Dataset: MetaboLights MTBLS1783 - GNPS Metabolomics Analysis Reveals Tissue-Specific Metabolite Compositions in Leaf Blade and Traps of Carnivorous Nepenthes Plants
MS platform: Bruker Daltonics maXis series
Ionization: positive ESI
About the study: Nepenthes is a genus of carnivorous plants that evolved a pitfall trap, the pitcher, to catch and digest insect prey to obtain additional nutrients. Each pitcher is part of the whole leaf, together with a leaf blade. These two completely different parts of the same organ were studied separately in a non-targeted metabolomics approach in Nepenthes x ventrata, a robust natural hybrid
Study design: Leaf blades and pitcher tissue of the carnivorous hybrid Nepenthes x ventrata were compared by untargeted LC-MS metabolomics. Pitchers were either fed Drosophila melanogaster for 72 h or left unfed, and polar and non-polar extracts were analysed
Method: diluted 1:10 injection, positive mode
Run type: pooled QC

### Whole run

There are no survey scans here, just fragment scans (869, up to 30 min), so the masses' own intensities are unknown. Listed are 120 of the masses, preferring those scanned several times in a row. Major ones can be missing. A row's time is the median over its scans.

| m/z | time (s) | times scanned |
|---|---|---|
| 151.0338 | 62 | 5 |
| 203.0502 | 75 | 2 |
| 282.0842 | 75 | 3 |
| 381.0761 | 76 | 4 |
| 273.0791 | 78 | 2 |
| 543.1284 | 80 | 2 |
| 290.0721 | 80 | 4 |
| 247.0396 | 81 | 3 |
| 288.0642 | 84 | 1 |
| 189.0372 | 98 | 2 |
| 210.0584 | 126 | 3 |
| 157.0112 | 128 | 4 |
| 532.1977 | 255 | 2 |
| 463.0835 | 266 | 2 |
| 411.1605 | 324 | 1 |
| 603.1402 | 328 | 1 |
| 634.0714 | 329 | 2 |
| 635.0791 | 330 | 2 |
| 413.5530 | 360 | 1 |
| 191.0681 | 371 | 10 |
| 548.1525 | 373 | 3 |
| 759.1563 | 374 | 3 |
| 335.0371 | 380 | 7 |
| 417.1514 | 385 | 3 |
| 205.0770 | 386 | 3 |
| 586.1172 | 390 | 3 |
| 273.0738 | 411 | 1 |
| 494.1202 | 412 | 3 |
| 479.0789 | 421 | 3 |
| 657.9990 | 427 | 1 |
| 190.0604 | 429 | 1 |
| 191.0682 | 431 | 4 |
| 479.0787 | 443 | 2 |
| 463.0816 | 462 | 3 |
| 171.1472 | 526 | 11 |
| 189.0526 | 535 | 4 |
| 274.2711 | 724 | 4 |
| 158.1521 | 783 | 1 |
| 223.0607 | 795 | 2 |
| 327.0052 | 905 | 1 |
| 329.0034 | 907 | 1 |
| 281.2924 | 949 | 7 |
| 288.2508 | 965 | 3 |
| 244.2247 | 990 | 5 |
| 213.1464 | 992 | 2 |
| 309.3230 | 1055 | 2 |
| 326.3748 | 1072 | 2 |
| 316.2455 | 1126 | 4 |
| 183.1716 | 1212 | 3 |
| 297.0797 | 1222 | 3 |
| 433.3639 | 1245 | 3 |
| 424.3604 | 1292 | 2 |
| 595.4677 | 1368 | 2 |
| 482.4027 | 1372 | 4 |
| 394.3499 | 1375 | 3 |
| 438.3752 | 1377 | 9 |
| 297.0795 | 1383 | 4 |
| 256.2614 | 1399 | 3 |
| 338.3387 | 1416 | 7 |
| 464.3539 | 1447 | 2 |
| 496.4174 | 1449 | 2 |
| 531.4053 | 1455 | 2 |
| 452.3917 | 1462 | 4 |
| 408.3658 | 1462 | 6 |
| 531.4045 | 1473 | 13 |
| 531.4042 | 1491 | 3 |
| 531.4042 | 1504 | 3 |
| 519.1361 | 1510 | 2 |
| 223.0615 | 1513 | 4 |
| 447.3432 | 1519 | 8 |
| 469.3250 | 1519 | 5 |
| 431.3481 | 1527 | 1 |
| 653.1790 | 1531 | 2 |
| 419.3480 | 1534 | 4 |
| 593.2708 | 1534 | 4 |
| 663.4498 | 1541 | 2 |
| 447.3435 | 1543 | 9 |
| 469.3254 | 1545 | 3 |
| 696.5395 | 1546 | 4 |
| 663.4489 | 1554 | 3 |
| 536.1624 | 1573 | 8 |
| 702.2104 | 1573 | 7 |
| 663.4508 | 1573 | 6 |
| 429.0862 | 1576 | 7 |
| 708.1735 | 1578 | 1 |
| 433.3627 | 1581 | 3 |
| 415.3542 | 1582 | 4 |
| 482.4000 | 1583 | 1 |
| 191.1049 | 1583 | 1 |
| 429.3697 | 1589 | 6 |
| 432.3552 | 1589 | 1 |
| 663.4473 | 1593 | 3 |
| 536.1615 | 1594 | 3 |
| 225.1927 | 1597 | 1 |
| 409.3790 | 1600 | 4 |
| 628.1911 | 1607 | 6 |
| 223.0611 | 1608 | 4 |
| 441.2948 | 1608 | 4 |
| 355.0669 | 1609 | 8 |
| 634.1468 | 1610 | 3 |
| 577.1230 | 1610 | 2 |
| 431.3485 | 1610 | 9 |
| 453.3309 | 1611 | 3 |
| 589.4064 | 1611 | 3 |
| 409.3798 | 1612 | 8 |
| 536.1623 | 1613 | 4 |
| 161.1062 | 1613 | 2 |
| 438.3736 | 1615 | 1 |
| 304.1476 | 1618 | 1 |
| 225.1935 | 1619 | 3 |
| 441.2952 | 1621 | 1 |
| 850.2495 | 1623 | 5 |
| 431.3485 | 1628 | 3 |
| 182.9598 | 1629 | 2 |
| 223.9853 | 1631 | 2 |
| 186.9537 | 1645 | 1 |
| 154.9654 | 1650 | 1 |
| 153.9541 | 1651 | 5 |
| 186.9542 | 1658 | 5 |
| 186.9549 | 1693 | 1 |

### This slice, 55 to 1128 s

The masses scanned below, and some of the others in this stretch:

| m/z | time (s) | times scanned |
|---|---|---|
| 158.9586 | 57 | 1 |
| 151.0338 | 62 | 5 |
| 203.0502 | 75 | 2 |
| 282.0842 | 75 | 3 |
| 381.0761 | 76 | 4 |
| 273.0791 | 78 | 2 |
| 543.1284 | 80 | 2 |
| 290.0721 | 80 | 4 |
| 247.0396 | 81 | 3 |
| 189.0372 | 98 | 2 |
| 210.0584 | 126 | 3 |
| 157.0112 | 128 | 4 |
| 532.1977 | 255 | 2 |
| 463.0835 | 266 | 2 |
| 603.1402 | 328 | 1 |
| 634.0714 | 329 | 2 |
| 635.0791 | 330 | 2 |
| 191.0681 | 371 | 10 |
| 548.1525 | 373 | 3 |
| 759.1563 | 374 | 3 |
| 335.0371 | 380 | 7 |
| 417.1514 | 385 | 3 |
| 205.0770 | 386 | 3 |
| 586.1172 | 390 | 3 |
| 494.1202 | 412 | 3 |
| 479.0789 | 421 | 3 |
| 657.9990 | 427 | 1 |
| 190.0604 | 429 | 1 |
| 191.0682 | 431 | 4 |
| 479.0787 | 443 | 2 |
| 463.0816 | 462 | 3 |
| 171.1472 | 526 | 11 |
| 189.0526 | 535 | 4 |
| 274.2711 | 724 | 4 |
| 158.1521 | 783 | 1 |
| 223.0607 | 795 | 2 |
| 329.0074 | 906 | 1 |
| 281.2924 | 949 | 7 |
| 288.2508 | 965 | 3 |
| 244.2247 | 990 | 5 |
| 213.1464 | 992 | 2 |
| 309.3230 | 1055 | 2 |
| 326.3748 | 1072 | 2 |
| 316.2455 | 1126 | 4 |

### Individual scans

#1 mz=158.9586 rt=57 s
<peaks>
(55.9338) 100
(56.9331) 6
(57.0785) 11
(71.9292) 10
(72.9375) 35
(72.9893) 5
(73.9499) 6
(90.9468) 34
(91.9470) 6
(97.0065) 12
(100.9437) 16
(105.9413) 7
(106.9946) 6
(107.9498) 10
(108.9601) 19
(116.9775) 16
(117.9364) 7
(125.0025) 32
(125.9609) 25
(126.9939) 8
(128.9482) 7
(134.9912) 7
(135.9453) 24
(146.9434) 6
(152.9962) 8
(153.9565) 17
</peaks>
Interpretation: Reads as inorganic or metal-containing ion.

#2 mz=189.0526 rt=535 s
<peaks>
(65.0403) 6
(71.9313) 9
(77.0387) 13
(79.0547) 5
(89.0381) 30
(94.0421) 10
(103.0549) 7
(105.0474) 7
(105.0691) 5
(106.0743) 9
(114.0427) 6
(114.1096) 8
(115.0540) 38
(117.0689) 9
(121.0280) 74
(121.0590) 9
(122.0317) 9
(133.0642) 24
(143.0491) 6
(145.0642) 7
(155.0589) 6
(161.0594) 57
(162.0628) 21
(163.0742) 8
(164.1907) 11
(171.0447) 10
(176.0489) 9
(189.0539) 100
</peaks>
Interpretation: [M+H]+ of C11H8O3; probably Plumbagin, CC1=CC(=O)c2c(O)cccc2C1=O or a near isomer. Likely class: Naphthalenes.
Peak formulas, by exact mass:
  189.0539: C11H9O3+ precursor
  171.0447: C11H7O2+ loss of H2O
  161.0594: C10H9O2+ loss of CO
  145.0642: C10H9O+ loss of CO2
  143.0491: C10H7O+ loss of CH2O2
  133.0642: C9H9O+ loss of C2O2
  121.0280: C7H5O2+ loss of C4H4O
  117.0689: C9H9+ loss of C2O3
  115.0540: C9H7+ loss of C2H2O3
  105.0691: C8H9+ loss of C3O3
  103.0549: C8H7+ loss of C3H2O3
  94.0421: C6H6O+•
  89.0381: C7H5+ loss of C4H4O3
  77.0387: C6H5+ loss of C5H4O3
Structure candidates for C11H8O3 [M+H]+, most likely first:
  Plumbagin, CC1=CC(=O)c2c(O)cccc2C1=O: 29%
  Isoplumbagin, CC1=CC(=O)c2cccc(O)c2C1=O: 7%
  none of these: 64%

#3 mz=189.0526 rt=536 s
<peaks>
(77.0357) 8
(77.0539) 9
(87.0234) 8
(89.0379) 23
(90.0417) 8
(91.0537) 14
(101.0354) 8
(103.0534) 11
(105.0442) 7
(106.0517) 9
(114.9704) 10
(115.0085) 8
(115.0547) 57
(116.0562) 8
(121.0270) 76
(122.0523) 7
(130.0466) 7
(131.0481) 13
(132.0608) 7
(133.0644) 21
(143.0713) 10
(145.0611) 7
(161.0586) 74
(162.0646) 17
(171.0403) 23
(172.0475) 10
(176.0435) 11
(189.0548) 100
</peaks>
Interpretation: Tentatively Plumbagin, CC1=CC(=O)c2c(O)cccc2C1=O or a related isomer (C11H8O3, [M+H]+).
Peak formulas, by exact mass:
  189.0548: C11H9O3+ precursor
  161.0586: C10H9O2+ loss of CO
  133.0644: C9H9O+ loss of C2O2
  131.0481: C9H7O+ loss of C2H2O2
  121.0270: C7H5O2+ loss of C4H4O
  115.0547: C9H7+ loss of C2H2O3
  103.0534: C8H7+ loss of C3H2O3
  91.0537: C7H7+ loss of C4H2O3
  89.0379: C7H5+ loss of C4H4O3
Structure candidates for C11H8O3 [M+H]+, most likely first:
  Plumbagin, CC1=CC(=O)c2c(O)cccc2C1=O: 31%
  Isoplumbagin, CC1=CC(=O)c2cccc(O)c2C1=O: 7%
  none of these: 62%

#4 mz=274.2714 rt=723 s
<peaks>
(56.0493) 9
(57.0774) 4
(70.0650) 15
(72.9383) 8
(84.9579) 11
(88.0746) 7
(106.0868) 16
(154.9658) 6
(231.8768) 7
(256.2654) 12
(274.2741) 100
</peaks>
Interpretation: C16H36NO2+; most likely C16H35NO2 as [M+H]+. No structure assigned.

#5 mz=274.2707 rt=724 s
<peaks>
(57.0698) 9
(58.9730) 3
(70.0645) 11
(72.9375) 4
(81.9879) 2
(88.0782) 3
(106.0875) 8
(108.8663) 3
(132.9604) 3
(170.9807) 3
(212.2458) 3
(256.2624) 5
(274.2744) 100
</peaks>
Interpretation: Ion formula C16H36NO2+; adduct and structure open. This scan alone may not settle the call.

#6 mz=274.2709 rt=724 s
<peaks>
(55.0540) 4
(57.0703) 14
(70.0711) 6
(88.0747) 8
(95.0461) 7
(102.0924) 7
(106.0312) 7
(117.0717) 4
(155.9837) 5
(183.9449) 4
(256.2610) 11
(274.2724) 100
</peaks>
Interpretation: Ion formula probably C16H36NO2+.

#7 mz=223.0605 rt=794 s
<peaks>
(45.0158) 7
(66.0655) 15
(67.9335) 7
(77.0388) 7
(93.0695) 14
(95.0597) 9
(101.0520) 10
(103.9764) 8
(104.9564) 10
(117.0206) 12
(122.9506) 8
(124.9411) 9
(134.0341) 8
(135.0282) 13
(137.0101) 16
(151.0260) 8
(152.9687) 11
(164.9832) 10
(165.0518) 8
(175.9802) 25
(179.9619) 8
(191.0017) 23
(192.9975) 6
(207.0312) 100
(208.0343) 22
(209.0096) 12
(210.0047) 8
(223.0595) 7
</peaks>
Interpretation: Small ions: 95.0597 C5H7N2+, 93.0695 C7H9+, 77.0388 C6H5+.

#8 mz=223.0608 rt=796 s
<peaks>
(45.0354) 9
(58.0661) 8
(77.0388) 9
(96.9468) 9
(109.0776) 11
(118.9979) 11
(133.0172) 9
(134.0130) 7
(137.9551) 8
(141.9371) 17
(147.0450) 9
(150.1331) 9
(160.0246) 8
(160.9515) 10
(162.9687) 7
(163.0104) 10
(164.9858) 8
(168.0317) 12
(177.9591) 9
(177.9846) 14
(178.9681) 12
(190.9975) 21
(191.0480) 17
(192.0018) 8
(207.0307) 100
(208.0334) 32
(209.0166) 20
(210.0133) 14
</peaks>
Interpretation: Small ions: 77.0388 C6H5+, 58.0661 C3H8N+.

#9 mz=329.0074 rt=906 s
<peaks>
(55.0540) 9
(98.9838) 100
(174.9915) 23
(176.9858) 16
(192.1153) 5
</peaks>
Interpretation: Small ions: 55.0540 C4H7+. Formula candidates: C11H14KO7S+ 0.19; C13H11Cl2N2O4+ 0.16; C9H14O9PS+ 0.16.

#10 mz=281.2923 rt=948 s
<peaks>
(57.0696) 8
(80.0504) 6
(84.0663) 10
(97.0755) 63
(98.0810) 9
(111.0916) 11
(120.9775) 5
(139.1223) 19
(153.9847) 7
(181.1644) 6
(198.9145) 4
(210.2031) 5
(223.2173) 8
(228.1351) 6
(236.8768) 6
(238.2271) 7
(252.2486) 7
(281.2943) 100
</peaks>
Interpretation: C18H37N2+; most likely C18H36N2 as [M+H]+. No structure assigned. This scan alone may not settle the call.
Peak formulas, by exact mass:
  281.2943: C18H37N2+ precursor
  223.2173: C14H27N2+ loss of C4H10
  139.1223: C8H15N2+ loss of C10H22
  111.0916: C6H11N2+ loss of C12H26
  97.0755: C5H9N2+ loss of C13H28
  80.0504: C5H6N+
  57.0696: C4H9+
Structure candidates for C18H36N2 [M+H]+, most likely first:
  2-pentadecyl-4,5-dihydro-1H-imidazole, CCCCCCCCCCCCCCCC1=NCCN1: 39%
  none of these: 61%

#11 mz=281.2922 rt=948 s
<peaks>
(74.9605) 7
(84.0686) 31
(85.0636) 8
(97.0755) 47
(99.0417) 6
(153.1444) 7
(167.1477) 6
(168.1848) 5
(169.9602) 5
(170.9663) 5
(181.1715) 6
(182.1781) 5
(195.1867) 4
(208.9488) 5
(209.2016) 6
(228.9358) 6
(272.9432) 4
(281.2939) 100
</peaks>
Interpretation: C18H37N2+; most likely C18H36N2 as [M+H]+. No structure assigned. This scan alone may not settle the call.
Peak formulas, by exact mass:
  281.2939: C18H37N2+ precursor
  209.2016: C13H25N2+ loss of C5H12
  195.1867: C12H23N2+ loss of C6H14
  97.0755: C5H9N2+ loss of C13H28
Structure candidates for C18H36N2 [M+H]+, most likely first:
  2-pentadecyl-4,5-dihydro-1H-imidazole, CCCCCCCCCCCCCCCC1=NCCN1: 39%
  none of these: 61%

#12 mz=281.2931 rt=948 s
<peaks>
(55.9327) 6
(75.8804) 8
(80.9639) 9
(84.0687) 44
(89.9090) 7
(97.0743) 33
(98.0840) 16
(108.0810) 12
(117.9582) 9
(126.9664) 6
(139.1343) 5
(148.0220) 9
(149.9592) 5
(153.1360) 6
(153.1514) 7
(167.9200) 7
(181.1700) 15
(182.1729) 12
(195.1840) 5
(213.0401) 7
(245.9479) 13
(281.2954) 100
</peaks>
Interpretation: Ion formula probably C18H37N2+. This scan alone may not settle the call.

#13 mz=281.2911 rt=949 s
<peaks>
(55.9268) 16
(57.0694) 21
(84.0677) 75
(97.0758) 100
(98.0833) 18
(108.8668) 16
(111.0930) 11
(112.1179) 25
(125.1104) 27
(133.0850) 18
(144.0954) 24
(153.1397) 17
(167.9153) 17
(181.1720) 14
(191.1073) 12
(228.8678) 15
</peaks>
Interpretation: Small ions: 57.0694 C4H9+.

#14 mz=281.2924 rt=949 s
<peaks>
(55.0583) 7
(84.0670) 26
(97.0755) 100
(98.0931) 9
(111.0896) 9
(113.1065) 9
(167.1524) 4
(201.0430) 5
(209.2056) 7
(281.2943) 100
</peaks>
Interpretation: Ion formula probably C18H37N2+. This scan alone may not settle the call.
Peak formulas, by exact mass:
  281.2943: C18H37N2+ precursor
  113.1065: C6H13N2+ loss of C12H24
  97.0755: C5H9N2+ loss of C13H28

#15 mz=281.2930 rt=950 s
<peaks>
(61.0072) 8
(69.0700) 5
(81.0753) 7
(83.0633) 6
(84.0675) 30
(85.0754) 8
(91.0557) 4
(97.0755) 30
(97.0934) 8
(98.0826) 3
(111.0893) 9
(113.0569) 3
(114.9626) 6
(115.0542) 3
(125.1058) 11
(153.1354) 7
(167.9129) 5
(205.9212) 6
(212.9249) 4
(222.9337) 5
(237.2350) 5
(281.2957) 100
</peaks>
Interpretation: Ion formula probably C18H37N2+.

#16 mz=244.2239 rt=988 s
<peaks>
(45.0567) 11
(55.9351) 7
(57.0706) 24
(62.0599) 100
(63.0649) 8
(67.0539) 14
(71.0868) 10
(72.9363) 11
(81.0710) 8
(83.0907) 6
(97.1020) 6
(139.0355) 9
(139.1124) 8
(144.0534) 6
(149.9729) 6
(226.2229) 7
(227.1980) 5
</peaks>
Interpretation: Unassigned.

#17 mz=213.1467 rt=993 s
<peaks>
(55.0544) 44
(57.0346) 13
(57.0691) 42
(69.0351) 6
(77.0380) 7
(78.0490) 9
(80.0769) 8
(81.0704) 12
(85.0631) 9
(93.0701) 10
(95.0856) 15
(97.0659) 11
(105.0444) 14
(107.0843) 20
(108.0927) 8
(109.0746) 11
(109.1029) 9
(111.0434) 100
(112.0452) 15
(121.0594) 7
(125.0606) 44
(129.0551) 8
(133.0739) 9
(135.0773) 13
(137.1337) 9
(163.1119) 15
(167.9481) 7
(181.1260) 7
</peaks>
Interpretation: C12H21O3+; most likely C12H20O3 as [M+H]+. No structure assigned.
Peak formulas, by exact mass:
  163.1119: C11H15O+
  129.0551: C6H9O3+ loss of C6H12
  125.0606: C7H9O2+ loss of C5H12O
  111.0434: C6H7O2+ loss of C6H14O
  107.0843: C8H11+ loss of C4H10O3
  95.0856: C7H11+ loss of C5H10O3
  93.0701: C7H9+ loss of C5H12O3
  81.0704: C6H9+ loss of C6H12O3
  77.0380: C6H5+
  57.0691: C4H9+ loss of C8H12O3
  57.0346: C3H5O+ loss of C9H16O2
  55.0544: C4H7+ loss of C8H14O3

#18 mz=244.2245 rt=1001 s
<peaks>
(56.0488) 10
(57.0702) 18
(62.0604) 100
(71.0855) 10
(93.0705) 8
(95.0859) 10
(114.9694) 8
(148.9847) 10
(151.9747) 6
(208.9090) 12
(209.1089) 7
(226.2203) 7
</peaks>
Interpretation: [M+H]+ of C14H29NO2; probably N-lauroylethanolamine, CCCCCCCCCCCC(=O)NCCO or a near isomer. Likely class: Organonitrogen compounds.
Peak formulas, by exact mass:
  95.0859: C7H11+
  93.0705: C7H9+
  71.0855: C5H11+ loss of C9H19NO2
  62.0604: C2H8NO+ loss of C12H22O
  57.0702: C4H9+ loss of C10H21NO2
  56.0488: C3H6N+ loss of C11H24O2

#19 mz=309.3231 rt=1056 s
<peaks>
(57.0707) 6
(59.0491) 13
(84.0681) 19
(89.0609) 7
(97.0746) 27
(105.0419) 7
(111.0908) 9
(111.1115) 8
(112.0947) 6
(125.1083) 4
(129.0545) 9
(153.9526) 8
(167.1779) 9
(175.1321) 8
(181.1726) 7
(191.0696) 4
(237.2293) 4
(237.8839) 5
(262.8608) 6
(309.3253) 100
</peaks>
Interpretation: Ion formula C20H41N2+; adduct and structure open. This scan alone may not settle the call.

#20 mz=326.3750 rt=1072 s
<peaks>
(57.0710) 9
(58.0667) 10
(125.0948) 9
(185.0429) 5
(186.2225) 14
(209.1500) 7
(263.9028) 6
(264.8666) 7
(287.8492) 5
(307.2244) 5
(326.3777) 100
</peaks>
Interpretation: Tentatively Didecyl-dimethylammonium, CCCCCCCCCC[N+](C)(C)CCCCCCCCCC or a related isomer (C22H48N, [M]+).

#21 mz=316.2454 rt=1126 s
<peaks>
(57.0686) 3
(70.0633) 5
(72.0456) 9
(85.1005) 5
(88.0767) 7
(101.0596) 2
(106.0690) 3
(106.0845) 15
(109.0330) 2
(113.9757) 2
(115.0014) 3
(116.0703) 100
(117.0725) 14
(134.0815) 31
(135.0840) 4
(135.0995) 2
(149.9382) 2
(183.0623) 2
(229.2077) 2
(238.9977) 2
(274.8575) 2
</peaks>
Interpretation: Ion formula probably C17H34NO4+. This scan alone may not settle the call.
Peak formulas, by exact mass:
  134.0815: C5H12NO3+ loss of C12H22O
  116.0703: C5H10NO2+
  88.0767: C4H10NO+
  85.1005: C6H13+

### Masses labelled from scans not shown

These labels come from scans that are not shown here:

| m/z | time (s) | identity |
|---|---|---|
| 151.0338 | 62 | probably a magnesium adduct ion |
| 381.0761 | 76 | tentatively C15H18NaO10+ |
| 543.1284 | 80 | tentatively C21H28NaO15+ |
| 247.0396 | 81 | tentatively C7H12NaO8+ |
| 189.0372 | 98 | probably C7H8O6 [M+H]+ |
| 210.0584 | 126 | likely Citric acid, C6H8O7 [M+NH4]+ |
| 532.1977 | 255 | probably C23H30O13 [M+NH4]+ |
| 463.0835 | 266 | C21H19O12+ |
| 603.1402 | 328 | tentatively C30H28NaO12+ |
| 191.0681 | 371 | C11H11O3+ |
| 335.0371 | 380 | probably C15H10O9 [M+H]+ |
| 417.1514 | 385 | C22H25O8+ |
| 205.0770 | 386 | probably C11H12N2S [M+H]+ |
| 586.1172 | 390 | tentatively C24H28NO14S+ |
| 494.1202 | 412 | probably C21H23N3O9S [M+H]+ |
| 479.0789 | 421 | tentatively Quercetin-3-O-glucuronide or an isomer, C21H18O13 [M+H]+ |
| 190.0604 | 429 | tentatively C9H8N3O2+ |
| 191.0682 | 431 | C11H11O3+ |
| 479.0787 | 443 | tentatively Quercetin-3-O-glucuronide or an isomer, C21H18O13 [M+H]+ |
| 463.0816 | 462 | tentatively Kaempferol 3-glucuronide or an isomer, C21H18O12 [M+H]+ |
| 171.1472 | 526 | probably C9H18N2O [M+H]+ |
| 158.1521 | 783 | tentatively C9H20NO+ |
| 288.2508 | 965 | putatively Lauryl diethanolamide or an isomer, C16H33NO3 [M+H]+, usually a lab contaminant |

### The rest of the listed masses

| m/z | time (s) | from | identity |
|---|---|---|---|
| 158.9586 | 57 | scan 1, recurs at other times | probably an inorganic or metal-containing ion (perhaps background, or a peak's tail) |
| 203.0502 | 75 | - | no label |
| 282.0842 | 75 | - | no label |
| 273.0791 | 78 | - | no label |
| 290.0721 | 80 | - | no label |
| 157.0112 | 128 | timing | probably [M+H-2H2O]+ of the molecule that gives 210.0584 (likely Citric acid) |
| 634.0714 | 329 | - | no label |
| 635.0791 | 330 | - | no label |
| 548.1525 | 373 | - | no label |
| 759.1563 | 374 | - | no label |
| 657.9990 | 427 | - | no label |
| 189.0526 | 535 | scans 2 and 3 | likely Plumbagin or an isomer, C11H8O3 [M+H]+ |
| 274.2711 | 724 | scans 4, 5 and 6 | probably C16H35NO2 [M+H]+ |
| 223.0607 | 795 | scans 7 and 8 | no label |
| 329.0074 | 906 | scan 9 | no label |
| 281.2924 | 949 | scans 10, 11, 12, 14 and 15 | probably C18H36N2 [M+H]+ |
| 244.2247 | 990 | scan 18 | likely N-lauroylethanolamine or an isomer, C14H29NO2 [M+H]+ |
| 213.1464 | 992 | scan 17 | probably C12H20O3 [M+H]+ |
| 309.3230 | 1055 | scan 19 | probably C20H41N2+ |
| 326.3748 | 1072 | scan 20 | tentatively Didecyl-dimethylammonium or an isomer, C22H48N [M]+, usually a lab contaminant |
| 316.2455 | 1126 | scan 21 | tentatively C17H34NO4+ |

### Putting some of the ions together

- At 126 s, 2 masses probably come from one molecule, likely Citric acid (C6H8O7): 210.0584 [M+NH4]+ and 157.0112 [M+H-2H2O]+.